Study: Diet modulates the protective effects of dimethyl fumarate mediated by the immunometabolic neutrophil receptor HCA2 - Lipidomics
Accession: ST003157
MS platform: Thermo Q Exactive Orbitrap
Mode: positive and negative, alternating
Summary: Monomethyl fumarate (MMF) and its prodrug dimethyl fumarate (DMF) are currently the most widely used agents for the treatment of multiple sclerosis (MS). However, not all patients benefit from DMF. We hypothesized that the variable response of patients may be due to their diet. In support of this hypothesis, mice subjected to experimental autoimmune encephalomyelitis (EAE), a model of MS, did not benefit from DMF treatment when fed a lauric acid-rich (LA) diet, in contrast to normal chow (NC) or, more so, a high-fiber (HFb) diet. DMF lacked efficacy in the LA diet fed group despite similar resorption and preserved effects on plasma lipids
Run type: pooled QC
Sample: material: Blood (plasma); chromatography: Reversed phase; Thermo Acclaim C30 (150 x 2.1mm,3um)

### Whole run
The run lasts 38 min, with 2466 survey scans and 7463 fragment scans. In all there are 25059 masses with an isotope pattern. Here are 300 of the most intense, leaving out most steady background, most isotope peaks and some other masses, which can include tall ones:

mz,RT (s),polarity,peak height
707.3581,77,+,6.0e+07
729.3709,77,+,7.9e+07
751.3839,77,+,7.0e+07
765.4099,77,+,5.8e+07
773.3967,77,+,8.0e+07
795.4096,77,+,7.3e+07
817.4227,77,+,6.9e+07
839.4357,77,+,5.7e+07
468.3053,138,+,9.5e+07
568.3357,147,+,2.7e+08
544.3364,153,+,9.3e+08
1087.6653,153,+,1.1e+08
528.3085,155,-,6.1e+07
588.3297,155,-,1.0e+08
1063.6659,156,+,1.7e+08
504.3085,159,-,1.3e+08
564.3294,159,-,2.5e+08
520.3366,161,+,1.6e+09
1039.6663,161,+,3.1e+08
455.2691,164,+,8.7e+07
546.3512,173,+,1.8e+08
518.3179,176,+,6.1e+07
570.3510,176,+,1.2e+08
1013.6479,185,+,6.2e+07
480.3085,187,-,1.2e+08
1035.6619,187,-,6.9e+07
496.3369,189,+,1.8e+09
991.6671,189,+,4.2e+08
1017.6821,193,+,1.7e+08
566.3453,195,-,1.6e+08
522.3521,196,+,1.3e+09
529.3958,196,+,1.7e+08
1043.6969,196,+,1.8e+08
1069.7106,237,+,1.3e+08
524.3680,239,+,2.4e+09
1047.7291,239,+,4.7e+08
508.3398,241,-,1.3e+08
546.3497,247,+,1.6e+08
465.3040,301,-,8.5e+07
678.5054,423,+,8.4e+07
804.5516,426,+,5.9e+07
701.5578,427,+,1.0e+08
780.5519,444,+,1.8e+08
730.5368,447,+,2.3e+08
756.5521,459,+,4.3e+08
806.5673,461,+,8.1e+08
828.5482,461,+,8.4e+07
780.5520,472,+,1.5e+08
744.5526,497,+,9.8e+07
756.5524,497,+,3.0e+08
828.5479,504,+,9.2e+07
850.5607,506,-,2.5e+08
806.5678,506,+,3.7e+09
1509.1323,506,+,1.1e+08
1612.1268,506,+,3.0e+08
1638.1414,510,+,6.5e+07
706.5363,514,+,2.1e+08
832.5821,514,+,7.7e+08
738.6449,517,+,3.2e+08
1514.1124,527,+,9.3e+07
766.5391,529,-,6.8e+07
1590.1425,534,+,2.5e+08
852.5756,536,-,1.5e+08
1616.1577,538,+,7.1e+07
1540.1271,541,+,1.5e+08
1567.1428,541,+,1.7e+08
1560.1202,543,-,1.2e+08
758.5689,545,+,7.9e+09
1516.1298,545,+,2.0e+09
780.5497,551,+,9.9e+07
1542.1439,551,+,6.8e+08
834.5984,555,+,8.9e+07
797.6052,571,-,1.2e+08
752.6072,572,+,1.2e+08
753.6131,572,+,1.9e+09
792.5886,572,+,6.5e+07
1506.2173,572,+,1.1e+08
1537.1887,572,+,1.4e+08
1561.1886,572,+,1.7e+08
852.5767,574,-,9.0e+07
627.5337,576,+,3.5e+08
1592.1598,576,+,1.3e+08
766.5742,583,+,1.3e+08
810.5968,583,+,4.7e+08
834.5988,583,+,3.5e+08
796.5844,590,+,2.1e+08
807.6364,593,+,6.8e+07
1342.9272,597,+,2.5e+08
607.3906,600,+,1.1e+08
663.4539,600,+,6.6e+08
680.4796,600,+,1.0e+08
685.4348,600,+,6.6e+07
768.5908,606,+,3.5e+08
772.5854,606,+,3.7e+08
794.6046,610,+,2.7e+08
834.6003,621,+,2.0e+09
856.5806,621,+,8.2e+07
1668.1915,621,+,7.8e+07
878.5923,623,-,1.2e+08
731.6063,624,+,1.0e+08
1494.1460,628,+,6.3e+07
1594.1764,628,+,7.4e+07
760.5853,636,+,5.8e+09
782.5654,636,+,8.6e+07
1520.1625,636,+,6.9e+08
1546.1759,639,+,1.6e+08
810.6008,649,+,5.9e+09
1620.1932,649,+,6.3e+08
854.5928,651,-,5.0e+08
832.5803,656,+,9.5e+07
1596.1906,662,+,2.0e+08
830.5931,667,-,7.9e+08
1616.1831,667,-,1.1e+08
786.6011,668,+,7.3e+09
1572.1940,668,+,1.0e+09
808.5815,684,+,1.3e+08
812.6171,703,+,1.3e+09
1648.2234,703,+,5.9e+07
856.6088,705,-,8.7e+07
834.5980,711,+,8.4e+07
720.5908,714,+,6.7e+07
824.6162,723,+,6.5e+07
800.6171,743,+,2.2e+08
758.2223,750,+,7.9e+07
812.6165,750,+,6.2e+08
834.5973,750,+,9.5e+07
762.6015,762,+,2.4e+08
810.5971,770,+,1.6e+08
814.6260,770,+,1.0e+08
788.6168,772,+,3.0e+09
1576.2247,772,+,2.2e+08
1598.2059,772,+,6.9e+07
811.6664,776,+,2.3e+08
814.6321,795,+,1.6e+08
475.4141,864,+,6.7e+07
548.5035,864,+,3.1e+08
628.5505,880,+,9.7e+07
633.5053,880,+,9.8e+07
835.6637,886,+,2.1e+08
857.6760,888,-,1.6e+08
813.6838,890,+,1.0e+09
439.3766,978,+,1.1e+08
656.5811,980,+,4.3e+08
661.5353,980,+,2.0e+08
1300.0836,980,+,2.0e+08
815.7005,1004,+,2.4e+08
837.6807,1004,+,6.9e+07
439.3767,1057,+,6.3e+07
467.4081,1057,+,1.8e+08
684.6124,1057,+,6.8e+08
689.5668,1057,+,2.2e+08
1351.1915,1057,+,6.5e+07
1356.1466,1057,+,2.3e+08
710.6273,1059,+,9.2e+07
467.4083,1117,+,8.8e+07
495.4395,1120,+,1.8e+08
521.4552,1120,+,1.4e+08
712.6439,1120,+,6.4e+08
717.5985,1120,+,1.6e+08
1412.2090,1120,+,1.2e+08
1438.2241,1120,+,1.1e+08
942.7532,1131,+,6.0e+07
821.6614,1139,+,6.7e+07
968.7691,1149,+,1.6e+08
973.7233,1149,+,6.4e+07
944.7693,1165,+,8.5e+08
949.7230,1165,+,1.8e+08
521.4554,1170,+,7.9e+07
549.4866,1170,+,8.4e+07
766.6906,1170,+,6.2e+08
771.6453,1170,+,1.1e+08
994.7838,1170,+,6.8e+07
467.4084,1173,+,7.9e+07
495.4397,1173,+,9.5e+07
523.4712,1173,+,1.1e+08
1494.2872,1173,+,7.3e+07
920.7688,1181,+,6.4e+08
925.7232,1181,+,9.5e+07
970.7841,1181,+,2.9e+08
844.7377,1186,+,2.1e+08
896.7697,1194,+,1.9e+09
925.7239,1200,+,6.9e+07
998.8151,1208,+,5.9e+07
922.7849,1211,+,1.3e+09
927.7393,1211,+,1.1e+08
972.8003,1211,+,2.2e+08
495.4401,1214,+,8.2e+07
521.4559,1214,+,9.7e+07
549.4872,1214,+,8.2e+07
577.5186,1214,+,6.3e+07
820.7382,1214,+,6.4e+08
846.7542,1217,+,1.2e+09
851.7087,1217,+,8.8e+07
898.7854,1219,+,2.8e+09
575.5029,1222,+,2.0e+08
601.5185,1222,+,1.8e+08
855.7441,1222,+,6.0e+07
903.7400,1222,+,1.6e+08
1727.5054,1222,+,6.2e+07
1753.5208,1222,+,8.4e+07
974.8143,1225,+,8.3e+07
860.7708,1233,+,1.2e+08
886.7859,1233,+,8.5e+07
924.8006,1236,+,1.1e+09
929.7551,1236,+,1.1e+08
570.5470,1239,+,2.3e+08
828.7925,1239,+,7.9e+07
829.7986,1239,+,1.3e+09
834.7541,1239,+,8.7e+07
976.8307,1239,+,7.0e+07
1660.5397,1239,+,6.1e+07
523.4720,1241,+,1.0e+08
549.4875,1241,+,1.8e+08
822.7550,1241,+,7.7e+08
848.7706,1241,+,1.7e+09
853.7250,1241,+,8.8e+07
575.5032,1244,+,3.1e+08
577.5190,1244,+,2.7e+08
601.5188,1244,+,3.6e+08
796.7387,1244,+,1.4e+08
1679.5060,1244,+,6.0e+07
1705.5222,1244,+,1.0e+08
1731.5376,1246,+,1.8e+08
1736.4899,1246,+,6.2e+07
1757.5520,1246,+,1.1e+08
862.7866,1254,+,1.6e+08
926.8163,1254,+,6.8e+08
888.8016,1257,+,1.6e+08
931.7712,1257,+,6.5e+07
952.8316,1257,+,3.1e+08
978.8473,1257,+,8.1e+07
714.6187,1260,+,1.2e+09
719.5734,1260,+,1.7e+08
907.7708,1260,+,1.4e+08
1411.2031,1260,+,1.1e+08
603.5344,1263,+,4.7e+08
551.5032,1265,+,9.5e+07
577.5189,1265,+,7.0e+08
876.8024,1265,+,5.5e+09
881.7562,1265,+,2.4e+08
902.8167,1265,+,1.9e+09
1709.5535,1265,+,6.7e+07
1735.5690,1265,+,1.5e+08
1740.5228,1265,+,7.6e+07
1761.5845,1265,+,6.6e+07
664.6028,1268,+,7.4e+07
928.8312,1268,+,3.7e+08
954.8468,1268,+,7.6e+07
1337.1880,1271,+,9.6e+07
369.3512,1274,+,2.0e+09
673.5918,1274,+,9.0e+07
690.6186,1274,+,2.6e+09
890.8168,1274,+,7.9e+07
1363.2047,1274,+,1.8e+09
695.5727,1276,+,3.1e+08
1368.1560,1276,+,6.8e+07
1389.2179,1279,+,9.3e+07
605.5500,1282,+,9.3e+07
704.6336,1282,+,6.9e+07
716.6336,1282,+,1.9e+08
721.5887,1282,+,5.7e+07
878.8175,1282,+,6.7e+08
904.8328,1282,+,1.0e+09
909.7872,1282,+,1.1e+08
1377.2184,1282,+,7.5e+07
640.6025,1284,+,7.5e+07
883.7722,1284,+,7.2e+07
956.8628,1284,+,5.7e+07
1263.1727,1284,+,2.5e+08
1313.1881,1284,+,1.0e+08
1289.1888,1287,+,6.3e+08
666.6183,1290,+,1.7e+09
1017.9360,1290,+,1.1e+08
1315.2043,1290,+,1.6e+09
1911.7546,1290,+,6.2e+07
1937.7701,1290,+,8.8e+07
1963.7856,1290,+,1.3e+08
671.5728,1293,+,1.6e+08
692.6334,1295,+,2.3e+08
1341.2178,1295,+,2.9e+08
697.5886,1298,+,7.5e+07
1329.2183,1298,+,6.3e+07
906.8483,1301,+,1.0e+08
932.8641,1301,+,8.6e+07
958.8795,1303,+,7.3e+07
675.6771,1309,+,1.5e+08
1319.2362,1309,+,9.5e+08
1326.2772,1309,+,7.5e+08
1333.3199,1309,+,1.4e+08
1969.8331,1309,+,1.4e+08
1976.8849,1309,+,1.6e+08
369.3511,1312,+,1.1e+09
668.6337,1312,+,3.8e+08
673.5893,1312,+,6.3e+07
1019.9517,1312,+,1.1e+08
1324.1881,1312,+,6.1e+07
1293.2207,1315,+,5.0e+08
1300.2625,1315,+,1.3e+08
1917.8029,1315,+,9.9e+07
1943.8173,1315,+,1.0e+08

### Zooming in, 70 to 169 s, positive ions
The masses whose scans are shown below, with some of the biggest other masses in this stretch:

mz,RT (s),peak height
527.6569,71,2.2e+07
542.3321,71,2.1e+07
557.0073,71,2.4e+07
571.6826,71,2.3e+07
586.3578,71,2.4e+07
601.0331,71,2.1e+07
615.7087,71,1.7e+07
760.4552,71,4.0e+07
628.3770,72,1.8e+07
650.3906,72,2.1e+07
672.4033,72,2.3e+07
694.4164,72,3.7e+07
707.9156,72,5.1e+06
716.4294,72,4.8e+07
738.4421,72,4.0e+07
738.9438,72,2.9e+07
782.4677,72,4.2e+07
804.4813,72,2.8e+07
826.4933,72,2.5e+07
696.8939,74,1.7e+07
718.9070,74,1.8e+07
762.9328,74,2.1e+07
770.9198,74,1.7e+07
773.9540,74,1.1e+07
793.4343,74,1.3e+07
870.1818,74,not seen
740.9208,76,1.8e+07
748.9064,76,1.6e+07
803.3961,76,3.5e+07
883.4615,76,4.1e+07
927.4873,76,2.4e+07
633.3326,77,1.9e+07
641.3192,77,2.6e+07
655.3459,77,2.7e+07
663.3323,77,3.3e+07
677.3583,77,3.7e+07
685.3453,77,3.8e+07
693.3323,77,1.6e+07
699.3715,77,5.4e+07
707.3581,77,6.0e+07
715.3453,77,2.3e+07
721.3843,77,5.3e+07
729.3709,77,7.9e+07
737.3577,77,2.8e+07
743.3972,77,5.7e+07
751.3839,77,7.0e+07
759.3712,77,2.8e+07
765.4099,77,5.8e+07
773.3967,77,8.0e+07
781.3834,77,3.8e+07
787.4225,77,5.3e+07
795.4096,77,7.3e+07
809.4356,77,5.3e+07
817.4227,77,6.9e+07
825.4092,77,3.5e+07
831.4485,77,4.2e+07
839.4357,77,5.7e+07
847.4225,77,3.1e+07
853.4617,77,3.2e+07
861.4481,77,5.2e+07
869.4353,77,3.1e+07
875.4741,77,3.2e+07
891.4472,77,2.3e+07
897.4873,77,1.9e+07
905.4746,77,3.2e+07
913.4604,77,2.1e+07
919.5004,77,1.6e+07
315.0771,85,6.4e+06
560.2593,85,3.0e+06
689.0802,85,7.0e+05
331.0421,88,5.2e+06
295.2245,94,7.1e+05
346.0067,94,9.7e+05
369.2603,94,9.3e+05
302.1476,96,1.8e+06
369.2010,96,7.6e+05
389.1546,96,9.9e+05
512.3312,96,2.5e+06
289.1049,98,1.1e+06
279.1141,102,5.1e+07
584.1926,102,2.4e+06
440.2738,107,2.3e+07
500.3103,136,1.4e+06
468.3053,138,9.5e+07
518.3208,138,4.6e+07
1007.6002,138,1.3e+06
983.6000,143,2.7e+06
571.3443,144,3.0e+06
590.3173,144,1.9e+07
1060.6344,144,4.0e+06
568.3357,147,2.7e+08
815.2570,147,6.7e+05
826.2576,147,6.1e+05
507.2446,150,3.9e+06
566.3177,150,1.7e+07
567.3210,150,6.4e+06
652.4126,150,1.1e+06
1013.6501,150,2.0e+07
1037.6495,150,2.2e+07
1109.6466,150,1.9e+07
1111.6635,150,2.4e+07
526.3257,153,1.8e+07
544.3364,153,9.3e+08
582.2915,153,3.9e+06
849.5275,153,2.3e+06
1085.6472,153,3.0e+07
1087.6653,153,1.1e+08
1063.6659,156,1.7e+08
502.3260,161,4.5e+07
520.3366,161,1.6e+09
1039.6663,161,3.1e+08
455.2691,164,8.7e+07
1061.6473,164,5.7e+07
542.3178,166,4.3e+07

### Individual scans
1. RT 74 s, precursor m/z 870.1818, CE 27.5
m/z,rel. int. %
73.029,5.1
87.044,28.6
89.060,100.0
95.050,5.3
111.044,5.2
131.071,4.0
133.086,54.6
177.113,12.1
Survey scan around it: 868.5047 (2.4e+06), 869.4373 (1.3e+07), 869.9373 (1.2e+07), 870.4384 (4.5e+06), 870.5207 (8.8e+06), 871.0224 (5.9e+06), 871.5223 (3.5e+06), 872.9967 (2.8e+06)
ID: By mass alone: 89.060 C4H9O2+, 87.044 C4H7O2+, 73.029 C3H5O2+.

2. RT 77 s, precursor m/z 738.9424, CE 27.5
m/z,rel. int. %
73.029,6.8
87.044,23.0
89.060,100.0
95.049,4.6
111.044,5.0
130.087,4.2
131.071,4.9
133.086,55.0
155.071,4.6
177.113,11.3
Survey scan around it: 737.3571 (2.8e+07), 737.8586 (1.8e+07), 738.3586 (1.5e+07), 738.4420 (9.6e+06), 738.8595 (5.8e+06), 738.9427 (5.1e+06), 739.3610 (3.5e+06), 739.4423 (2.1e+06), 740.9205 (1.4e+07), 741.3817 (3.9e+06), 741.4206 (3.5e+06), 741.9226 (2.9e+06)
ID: Likely multiply charged ion. Another ion of the same compound would help confirm this. The spectrum may be mixed.

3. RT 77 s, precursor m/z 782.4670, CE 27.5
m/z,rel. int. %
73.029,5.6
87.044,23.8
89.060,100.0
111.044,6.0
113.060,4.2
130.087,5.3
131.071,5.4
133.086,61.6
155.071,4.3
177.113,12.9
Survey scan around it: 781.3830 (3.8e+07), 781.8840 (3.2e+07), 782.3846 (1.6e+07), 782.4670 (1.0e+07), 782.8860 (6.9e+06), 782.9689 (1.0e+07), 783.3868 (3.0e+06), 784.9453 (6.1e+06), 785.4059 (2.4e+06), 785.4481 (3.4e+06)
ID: Likely multiply charged ion. Another ion of the same compound would help confirm this. The spectrum may be mixed.

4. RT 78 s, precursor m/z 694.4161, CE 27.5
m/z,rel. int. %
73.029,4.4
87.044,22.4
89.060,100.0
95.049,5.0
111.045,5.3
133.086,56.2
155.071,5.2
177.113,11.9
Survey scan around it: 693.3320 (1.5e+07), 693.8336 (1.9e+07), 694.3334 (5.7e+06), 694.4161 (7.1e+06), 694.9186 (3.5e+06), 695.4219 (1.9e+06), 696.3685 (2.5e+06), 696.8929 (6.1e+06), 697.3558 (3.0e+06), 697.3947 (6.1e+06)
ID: Likely multiply charged ion. Another ion of the same compound would help confirm this.

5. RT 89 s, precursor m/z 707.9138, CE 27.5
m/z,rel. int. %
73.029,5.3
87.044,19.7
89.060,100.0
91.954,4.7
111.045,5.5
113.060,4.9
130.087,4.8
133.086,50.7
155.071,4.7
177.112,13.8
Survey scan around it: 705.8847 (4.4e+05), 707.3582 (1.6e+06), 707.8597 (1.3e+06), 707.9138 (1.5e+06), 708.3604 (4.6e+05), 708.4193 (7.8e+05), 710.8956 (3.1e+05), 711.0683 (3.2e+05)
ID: By mass alone: 89.060 C4H9O2+, 87.044 C4H7O2+, 73.029 C3H5O2+. The spectrum may be mixed.

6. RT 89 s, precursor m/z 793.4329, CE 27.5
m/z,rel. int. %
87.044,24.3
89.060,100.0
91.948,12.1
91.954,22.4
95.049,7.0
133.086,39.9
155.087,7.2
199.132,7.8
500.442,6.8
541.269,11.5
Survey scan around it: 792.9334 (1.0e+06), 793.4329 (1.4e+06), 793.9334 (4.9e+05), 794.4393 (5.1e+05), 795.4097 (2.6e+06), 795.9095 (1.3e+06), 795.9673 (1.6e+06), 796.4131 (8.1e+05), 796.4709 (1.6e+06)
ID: By mass alone: 155.087 C12H11+, 89.060 C4H9O2+, 87.044 C4H7O2+.

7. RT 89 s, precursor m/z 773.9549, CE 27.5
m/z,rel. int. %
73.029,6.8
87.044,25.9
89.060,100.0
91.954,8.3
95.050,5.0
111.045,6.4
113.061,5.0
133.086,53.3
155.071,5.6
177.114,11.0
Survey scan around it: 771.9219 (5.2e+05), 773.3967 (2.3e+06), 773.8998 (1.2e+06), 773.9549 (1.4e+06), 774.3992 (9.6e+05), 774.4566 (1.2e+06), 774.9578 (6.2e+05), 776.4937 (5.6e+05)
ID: By mass alone: 113.061 C6H9O2+, 89.060 C4H9O2+, 87.044 C4H7O2+, 73.029 C3H5O2+. The spectrum may be mixed.

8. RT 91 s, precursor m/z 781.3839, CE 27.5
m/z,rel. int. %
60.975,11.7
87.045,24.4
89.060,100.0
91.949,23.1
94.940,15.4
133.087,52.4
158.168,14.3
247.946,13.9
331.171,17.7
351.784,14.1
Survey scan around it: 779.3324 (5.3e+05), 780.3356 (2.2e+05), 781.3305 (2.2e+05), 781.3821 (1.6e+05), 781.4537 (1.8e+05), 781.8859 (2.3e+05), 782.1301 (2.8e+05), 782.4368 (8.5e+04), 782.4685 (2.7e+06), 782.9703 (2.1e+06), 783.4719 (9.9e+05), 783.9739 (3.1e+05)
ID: By mass alone: 89.060 C4H9O2+, 87.045 C4H7O2+. The spectrum may be mixed.

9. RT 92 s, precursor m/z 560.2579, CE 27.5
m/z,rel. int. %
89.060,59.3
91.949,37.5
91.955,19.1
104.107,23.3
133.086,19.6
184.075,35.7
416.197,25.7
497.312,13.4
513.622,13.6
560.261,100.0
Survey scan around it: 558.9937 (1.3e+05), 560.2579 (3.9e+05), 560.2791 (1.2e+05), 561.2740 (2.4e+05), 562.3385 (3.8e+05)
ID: By mass alone: 104.107 C5H14NO+, 89.060 C4H9O2+.

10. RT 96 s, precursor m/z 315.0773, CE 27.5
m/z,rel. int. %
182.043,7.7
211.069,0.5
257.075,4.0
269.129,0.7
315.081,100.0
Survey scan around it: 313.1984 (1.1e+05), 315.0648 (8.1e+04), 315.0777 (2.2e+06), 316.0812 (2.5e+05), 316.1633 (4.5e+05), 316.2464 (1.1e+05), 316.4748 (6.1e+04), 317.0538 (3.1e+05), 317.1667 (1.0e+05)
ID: Fragment formulas: 257.075 C8H14N2NaO6+, 182.043 C6H9NNaO4+. Likely EDTA, O=C(O)CN(CCN(CC(=O)O)CC(=O)O)CC(=O)O (C10H16N2O8, [M+Na]+).
Possible structures for C10H16N2O8 [M+Na]+ (probability):
EDTA, O=C(O)CN(CCN(CC(=O)O)CC(=O)O)CC(=O)O, p=71%
other, p=29%

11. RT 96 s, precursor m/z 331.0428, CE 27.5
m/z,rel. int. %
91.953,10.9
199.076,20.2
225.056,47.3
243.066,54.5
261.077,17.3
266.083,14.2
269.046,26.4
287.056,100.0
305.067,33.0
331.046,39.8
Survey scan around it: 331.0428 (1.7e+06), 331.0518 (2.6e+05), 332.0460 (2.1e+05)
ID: Formula candidates: C16H11O8+, score 0.21.

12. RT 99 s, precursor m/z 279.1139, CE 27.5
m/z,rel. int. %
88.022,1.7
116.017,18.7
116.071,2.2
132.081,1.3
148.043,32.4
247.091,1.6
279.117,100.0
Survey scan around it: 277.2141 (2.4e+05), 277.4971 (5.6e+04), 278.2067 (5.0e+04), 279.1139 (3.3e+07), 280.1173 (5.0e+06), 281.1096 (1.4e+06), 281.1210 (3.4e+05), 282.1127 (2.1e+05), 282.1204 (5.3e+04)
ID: Fragments: 148.043 C5H10NO2S+, 116.071 C5H10NO2+, 116.017 C4H6NOS+, 88.022 C3H6NS+. Tentative composition C14H19N2O2S+.

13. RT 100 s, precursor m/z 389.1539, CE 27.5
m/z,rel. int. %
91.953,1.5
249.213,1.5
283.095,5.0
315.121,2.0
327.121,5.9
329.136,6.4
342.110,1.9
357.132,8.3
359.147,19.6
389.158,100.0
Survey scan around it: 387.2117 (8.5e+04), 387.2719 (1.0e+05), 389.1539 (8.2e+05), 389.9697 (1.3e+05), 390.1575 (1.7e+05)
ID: Neutral losses: CH2O to 359.147, C2H4O2 to 329.136. Fragment formulas: 359.147 C18H24NaO6+, 357.132 C18H22NaO6+, 329.136 C17H22NaO5+, 315.121 C16H20NaO5+. Tentative composition C19H26NaO7+.

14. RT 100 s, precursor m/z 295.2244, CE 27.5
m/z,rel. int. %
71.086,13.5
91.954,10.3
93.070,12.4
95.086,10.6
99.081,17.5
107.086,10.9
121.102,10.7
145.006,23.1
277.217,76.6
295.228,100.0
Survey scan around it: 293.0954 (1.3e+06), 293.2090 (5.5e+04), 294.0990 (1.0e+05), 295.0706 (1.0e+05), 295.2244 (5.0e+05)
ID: Assigned ions: 277.217 C18H29O2+, 99.081 C6H11O+. Tentative composition C18H31O3+.

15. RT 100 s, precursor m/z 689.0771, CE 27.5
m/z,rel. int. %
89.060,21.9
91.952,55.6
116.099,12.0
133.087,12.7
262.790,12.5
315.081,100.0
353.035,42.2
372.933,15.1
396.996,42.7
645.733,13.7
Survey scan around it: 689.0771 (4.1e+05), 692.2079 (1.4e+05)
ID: By mass alone: 133.087 C6H13O3+, 89.060 C4H9O2+.

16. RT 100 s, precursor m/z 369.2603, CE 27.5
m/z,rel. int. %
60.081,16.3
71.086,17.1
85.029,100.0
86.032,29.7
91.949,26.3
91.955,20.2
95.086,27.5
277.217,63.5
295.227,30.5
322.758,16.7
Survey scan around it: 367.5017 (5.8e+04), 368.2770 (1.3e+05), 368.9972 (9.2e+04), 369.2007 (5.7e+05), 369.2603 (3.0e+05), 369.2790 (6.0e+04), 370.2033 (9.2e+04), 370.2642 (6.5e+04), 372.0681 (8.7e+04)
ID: By mass alone: 95.086 C7H11+, 85.029 C4H5O2+, 71.086 C5H11+, 60.081 C3H10N+. The spectrum may be mixed.

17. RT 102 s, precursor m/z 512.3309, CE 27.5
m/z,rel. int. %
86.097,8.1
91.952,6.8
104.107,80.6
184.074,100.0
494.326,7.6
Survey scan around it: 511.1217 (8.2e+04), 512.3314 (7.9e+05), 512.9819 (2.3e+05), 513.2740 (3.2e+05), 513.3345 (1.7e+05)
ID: A weak lead: LPC 16:0;O, C24H50NO8P, [M+H]+. Another ion of the same compound would help confirm this.

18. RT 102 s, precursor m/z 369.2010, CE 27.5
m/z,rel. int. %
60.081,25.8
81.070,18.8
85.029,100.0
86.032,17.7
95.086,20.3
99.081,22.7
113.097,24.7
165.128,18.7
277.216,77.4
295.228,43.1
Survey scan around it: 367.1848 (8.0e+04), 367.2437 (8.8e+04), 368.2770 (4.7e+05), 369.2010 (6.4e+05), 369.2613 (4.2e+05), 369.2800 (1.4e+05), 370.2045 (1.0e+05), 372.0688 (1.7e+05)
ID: By mass alone: 95.086 C7H11+, 85.029 C4H5O2+, 81.070 C6H9+, 60.081 C3H10N+.

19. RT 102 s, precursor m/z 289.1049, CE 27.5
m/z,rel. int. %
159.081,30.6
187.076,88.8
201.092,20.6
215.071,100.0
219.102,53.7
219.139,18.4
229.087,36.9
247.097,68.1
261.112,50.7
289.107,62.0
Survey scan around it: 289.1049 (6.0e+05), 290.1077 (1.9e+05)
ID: Neutral losses: CO to 261.112. Assigned product ions: 261.112 C15H17O4+, 247.097 C14H15O4+, 229.087 C14H13O3+, 219.102 C13H15O3+, 215.071 C13H11O3+, 187.076 C12H11O2+. Tentative composition C16H17O5+.

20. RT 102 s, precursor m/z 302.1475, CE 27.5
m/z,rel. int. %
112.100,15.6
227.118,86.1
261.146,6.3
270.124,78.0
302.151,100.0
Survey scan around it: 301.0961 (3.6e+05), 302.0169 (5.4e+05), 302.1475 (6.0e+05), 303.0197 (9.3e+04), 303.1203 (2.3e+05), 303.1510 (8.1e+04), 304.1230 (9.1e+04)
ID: Fragment formulas: 270.124 C15H16N3O2+, 227.118 C14H15N2O+. Tentative composition C16H20N3O3+.

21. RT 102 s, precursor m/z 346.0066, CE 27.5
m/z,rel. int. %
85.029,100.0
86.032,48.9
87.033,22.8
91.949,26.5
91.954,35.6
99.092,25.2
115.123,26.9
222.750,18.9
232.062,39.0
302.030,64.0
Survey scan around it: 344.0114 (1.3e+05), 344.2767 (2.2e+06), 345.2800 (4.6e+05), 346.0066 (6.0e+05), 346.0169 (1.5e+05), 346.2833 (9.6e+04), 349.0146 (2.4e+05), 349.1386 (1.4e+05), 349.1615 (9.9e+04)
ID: By mass alone: 115.123 C6H15N2+, 99.092 C5H11N2+, 85.029 C4H5O2+.

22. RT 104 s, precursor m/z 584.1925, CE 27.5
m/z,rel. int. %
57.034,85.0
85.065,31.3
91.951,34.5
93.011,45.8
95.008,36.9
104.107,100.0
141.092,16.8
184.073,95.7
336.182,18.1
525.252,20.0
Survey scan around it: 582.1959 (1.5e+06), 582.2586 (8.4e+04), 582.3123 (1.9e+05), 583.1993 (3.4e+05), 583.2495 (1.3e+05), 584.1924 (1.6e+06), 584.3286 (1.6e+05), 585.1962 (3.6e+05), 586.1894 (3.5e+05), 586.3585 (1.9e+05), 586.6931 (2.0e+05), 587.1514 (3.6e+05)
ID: By mass alone: 104.107 C5H14NO+, 57.034 C3H5O+.

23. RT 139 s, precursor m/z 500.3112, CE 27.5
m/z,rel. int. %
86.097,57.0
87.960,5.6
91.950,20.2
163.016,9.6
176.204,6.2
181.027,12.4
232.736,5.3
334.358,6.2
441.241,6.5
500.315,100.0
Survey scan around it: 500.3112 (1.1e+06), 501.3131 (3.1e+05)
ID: Neutral losses: C3H9N to 441.241, C12H20O10 to 176.204. By mass alone: 86.097 C5H12N+.

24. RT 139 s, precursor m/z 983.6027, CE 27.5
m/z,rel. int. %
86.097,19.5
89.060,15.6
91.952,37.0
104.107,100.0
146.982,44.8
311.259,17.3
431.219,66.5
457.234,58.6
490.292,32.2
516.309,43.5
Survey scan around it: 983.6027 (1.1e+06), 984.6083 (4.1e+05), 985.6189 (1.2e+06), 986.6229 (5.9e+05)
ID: Tentative composition C48H93N2O14P2+. Another ion of the same compound would help confirm this.

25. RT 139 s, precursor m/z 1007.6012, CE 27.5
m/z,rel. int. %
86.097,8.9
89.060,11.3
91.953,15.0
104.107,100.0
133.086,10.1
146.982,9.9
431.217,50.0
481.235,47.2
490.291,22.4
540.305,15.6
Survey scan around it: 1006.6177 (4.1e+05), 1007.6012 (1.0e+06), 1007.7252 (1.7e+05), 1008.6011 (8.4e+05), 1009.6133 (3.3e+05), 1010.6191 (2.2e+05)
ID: By mass alone: 104.107 C5H14NO+, 89.060 C4H9O2+, 86.097 C5H12N+.

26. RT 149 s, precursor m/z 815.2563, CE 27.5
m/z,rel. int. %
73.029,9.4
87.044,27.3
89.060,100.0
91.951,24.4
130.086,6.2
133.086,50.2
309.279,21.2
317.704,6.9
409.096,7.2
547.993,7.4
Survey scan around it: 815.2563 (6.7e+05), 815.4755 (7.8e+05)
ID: By mass alone: 89.060 C4H9O2+, 87.044 C4H7O2+, 73.029 C3H5O2+. The spectrum may be mixed.

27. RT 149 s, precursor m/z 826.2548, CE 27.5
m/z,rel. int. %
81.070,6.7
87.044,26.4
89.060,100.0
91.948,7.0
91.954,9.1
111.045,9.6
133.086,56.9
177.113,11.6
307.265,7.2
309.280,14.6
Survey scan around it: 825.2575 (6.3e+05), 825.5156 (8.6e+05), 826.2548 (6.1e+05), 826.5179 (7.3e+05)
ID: By mass alone: 89.060 C4H9O2+, 87.044 C4H7O2+, 81.070 C6H9+. The spectrum may be mixed.

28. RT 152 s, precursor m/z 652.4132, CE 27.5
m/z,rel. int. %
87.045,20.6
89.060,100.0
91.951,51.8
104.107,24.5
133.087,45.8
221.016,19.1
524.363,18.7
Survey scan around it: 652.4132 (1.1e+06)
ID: Peaks explained: 133.087 C6H13O3+, 89.060 C4H9O2+, 87.045 C4H7O2+. Tentative composition C28H62NO15+. Class: Organooxygen compounds.

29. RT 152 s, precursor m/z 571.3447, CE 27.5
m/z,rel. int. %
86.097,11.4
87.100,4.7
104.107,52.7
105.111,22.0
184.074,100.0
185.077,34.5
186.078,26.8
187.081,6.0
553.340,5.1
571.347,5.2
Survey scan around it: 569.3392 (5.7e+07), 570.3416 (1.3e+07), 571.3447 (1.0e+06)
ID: By mass alone: 104.107 C5H14NO+, 86.097 C5H12N+.

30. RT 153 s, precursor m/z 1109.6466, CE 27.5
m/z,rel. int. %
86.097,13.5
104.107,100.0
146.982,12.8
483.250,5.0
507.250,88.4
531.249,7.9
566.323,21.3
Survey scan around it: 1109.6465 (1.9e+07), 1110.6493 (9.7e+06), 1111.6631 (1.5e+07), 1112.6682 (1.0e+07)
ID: Fragments: 146.982 C2H5NaO4P+, 104.107 C5H14NO+, 86.097 C5H12N+. Tentative composition C56H100N2NaO14P2+. Class: Glycerophospholipids.

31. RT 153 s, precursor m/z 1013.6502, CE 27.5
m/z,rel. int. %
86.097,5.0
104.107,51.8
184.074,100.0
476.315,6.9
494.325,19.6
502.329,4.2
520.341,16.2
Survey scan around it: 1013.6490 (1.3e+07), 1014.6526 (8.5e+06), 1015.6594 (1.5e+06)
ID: By mass alone: 104.107 C5H14NO+, 86.097 C5H12N+.

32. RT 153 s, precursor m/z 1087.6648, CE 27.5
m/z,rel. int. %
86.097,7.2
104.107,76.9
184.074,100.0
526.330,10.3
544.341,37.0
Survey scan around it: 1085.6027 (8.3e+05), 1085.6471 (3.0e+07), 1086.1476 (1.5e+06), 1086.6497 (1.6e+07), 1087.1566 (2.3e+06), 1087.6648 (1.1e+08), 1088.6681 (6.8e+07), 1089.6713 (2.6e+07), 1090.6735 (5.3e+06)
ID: Fragments: 184.074 C5H15NO4P+, 104.107 C5H14NO+. Tentative composition C56H101N2O14P2+.

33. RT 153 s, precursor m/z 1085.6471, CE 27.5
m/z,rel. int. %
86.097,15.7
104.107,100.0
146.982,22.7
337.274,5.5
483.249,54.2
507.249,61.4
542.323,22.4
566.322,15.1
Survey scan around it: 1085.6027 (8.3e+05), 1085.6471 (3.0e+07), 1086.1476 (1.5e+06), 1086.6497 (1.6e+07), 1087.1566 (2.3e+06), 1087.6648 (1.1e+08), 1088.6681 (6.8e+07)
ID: Peaks explained: 146.982 C2H5NaO4P+, 104.107 C5H14NO+, 86.097 C5H12N+. Tentative composition C54H100N2NaO14P2+.

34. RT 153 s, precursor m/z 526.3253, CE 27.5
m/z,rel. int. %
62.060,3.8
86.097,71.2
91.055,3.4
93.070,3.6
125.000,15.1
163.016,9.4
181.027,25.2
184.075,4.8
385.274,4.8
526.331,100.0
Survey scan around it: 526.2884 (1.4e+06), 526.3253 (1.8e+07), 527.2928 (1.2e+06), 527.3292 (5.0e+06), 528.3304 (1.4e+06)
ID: A weak lead: LPC 20:4, C28H50NO7P, [M+H-H2O]+. Another ion of the same compound would help confirm this.

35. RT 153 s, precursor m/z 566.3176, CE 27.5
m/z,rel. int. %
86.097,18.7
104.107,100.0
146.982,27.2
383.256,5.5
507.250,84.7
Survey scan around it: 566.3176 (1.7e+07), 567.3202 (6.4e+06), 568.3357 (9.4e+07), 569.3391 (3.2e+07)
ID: Peaks explained: 507.250 C25H41NaO7P+, 104.107 C5H14NO+. A weak lead: LPC 20:4, C28H50NO7P, [M+Na]+.

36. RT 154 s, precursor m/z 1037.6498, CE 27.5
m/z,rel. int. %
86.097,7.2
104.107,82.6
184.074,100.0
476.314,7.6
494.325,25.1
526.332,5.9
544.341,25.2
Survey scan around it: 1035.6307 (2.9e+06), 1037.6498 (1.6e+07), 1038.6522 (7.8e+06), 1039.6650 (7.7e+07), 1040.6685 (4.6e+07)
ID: By mass alone: 104.107 C5H14NO+, 86.097 C5H12N+.

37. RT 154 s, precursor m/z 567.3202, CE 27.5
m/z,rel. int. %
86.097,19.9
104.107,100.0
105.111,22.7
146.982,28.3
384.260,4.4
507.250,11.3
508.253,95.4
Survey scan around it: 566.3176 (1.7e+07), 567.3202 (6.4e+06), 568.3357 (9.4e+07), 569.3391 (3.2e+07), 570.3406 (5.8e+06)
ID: Tentative composition C29H48N2O7P+. Another ion of the same compound would help confirm this. Much of the strong signal is not assigned to this ion.

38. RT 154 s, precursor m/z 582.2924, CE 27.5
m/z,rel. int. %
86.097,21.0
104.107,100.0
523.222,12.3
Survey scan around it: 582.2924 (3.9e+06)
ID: Appears at about the same time as scan 35, and the two masses fit one molecule, C28H50NO7P, as [M+Na]+ there and [M+K]+ here. Going by this scan only: Neutral losses: C3H9N to 523.222. By mass alone: 104.107 C5H14NO+, 86.097 C5H12N+. Formula candidates: C29H44NO11+, score 0.13.

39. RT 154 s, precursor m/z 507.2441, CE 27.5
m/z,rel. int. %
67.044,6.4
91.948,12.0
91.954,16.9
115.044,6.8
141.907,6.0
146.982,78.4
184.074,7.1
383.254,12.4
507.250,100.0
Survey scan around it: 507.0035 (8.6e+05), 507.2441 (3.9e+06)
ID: Tentative composition C25H41NaO7P+. Another ion of the same compound would help confirm this.

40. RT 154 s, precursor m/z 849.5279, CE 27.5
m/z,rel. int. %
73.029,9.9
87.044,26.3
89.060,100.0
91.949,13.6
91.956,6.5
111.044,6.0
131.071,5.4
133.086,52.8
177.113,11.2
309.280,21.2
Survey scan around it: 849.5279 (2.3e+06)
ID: By mass alone: 89.060 C4H9O2+, 87.044 C4H7O2+, 73.029 C3H5O2+.

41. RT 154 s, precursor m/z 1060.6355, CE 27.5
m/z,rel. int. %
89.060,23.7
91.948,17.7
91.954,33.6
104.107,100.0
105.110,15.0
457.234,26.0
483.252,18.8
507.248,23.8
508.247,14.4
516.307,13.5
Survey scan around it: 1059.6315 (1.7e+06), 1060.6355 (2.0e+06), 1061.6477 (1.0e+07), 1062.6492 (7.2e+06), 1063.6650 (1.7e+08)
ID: By mass alone: 104.107 C5H14NO+, 89.060 C4H9O2+.

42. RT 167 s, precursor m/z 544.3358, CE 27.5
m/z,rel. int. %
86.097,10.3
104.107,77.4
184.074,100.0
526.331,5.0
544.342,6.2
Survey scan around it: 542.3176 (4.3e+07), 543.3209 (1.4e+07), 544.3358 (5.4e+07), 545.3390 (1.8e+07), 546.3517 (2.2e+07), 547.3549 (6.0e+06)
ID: This mass peaks at the same time as that of scan 34, and the two masses fit one molecule, C28H50NO7P, as [M+H-H2O]+ there and [M+H]+ here. Assigned product ions: 526.331 C28H49NO6P+, 184.074 C5H15NO4P+, 104.107 C5H14NO+, 86.097 C5H12N+. [M+H]+ of LPC 20:4, C28H50NO7P.

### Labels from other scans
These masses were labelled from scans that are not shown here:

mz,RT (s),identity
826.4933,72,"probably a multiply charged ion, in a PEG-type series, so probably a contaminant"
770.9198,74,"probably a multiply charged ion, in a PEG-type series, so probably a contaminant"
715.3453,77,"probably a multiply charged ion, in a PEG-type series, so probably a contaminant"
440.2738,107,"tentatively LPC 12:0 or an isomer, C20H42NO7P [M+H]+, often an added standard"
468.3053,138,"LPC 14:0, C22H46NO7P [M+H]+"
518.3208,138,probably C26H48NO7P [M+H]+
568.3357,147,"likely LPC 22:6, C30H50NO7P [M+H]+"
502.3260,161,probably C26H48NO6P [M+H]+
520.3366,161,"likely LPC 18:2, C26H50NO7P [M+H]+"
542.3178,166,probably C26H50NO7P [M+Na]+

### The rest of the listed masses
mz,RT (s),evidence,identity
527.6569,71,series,"probably an ethoxylated polymer, one of a series with steps of C2H4O"
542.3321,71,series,"probably an ethoxylated polymer, one of a series with steps of C2H4O"
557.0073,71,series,"probably an ethoxylated polymer, one of a series with steps of C2H4O"
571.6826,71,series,"probably an ethoxylated polymer, one of a series with steps of C2H4O"
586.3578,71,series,"probably an ethoxylated polymer, one of a series with steps of C2H4O"
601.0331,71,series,"probably an ethoxylated polymer, one of a series with steps of C2H4O"
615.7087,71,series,"probably an ethoxylated polymer, one of a series with steps of C2H4O"
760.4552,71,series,"probably an ethoxylated polymer, one of a series with steps of C2H4O"
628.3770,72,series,"probably an ethoxylated polymer, one of a series with steps of C2H4O"
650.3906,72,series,"probably an ethoxylated polymer, one of a series with steps of C2H4O"
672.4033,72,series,"probably an ethoxylated polymer, one of a series with steps of C2H4O"
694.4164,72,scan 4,"probably a multiply charged ion, in a PEG-type series, so probably a contaminant"
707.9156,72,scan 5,no label
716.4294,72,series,"probably an ethoxylated polymer, one of a series with steps of C2H4O"
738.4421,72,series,"probably an ethoxylated polymer, one of a series with steps of C2H4O"
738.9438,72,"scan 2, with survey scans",probably an isotope peak of 738.4421
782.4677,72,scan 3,"probably a multiply charged ion, in a PEG-type series, so probably a contaminant"
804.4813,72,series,"probably an ethoxylated polymer, one of a series with steps of C2H4O"
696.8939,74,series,"probably an ethoxylated polymer, one of a series with steps of C2H4O"
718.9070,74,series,"probably an ethoxylated polymer, one of a series with steps of C2H4O"
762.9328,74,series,"probably an ethoxylated polymer, one of a series with steps of C2H4O"
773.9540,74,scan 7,no label
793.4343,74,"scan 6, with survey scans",probably an isotope peak of 792.9330
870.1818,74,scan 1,no label
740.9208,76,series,"probably an ethoxylated polymer, one of a series with steps of C2H4O"
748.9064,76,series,"probably an ethoxylated polymer, one of a series with steps of C2H4O"
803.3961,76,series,"probably an ethoxylated polymer, one of a series with steps of C2H4O"
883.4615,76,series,"probably an ethoxylated polymer, one of a series with steps of C2H4O"
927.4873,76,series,"probably an ethoxylated polymer, one of a series with steps of C2H4O"
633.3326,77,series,"probably an ethoxylated polymer, one of a series with steps of C2H4O"
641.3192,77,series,"probably an ethoxylated polymer, one of a series with steps of C2H4O"
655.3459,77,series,"probably an ethoxylated polymer, one of a series with steps of C2H4O"
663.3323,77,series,"probably an ethoxylated polymer, one of a series with steps of C2H4O"
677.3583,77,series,"probably an ethoxylated polymer, one of a series with steps of C2H4O"
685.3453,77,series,"probably an ethoxylated polymer, one of a series with steps of C2H4O"
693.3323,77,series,"probably an ethoxylated polymer, one of a series with steps of C2H4O"
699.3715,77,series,"probably an ethoxylated polymer, one of a series with steps of C2H4O"
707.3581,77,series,"probably an ethoxylated polymer, one of a series with steps of C2H4O"
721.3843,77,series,"probably an ethoxylated polymer, one of a series with steps of C2H4O"
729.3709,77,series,"probably an ethoxylated polymer, one of a series with steps of C2H4O"
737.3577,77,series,"probably an ethoxylated polymer, one of a series with steps of C2H4O"
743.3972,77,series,"probably an ethoxylated polymer, one of a series with steps of C2H4O"
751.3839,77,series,"probably an ethoxylated polymer, one of a series with steps of C2H4O"
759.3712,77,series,"probably an ethoxylated polymer, one of a series with steps of C2H4O"
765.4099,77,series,"probably an ethoxylated polymer, one of a series with steps of C2H4O"
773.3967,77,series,"probably an ethoxylated polymer, one of a series with steps of C2H4O"
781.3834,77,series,"probably an ethoxylated polymer, one of a series with steps of C2H4O"
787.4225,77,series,"probably an ethoxylated polymer, one of a series with steps of C2H4O"
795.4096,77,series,"probably an ethoxylated polymer, one of a series with steps of C2H4O"
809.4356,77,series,"probably an ethoxylated polymer, one of a series with steps of C2H4O"
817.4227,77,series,"probably an ethoxylated polymer, one of a series with steps of C2H4O"
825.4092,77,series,"probably an ethoxylated polymer, one of a series with steps of C2H4O"
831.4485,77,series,"probably an ethoxylated polymer, one of a series with steps of C2H4O"
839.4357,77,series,"probably an ethoxylated polymer, one of a series with steps of C2H4O"
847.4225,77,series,"probably an ethoxylated polymer, one of a series with steps of C2H4O"
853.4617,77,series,"probably an ethoxylated polymer, one of a series with steps of C2H4O"
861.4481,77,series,"probably an ethoxylated polymer, one of a series with steps of C2H4O"
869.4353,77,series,"probably an ethoxylated polymer, one of a series with steps of C2H4O"
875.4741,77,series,"probably an ethoxylated polymer, one of a series with steps of C2H4O"
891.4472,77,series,"probably an ethoxylated polymer, one of a series with steps of C2H4O"
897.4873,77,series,"probably an ethoxylated polymer, one of a series with steps of C2H4O"
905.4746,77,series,"probably an ethoxylated polymer, one of a series with steps of C2H4O"
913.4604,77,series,"probably an ethoxylated polymer, one of a series with steps of C2H4O"
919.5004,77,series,"probably an ethoxylated polymer, one of a series with steps of C2H4O"
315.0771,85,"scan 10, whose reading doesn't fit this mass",no label
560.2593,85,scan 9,no label
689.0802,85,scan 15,no label
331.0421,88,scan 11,no label
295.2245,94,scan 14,tentatively C18H31O3+
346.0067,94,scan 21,no label
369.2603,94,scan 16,no label
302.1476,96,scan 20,tentatively C16H20N3O3+
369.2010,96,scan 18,no label
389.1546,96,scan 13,tentatively C19H26NaO7+
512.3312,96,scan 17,"tentatively LPC 16:0;O, C24H50NO8P [M+H]+"
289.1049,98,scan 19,tentatively C16H17O5+
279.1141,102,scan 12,tentatively C14H19N2O2S+
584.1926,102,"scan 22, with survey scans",probably an isotope peak of 582.1957
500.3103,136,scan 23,no label
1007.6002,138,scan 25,no label
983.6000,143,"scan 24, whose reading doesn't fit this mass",no label
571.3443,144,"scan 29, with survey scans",probably an isotope peak of 568.3357
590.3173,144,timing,probably [M+Na]+ of the molecule that gives 568.3357 (likely LPC 22:6)
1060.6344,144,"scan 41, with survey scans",probably an isotope peak of 1059.6301
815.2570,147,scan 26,no label
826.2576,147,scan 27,no label
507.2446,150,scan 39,tentatively C25H41NaO7P+
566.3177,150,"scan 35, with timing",probably [M+Na]+ of the molecule that gives 544.3364 (LPC 20:4)
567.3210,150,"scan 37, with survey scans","probably an isotope peak of 566.3177, and not the ion that its scan alone suggests"
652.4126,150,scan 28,tentatively C28H62NO15+
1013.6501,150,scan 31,no label
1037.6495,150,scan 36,no label
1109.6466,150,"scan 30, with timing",probably [2M+Na]+ of the molecule that gives 544.3364 (LPC 20:4)
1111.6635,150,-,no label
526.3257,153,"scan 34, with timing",probably [M+H-H2O]+ of the molecule that gives 544.3364 (LPC 20:4)
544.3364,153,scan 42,"LPC 20:4, C28H50NO7P [M+H]+"
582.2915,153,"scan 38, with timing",probably [M+K]+ of the molecule that gives 544.3364 (LPC 20:4)
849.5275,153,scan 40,no label
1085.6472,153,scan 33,tentatively C54H100N2NaO14P2+
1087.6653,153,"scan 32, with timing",probably [2M+H]+ of the molecule that gives 544.3364 (LPC 20:4)
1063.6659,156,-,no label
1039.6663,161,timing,probably [2M+H]+ of the molecule that gives 520.3366 (likely LPC 18:2)
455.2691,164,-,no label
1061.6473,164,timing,probably [2M+Na]+ of the molecule that gives 520.3366 (likely LPC 18:2)

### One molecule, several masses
- At 147 s, 2 masses probably come from one molecule, likely LPC 22:6 (C30H50NO7P): 568.3357 [M+H]+ and 590.3173 [M+Na]+.
- At 153 s, 6 masses probably come from one molecule, LPC 20:4 (C28H50NO7P): 544.3364 [M+H]+, 566.3177 [M+Na]+, 582.2915 [M+K]+, 526.3257 [M+H-H2O]+, 1087.6653 [2M+H]+ and 1109.6466 [2M+Na]+.
- At 161 s, 3 masses probably come from one molecule, likely LPC 18:2 (C26H50NO7P): 520.3366 [M+H]+, 1039.6663 [2M+H]+ and 1061.6473 [2M+Na]+.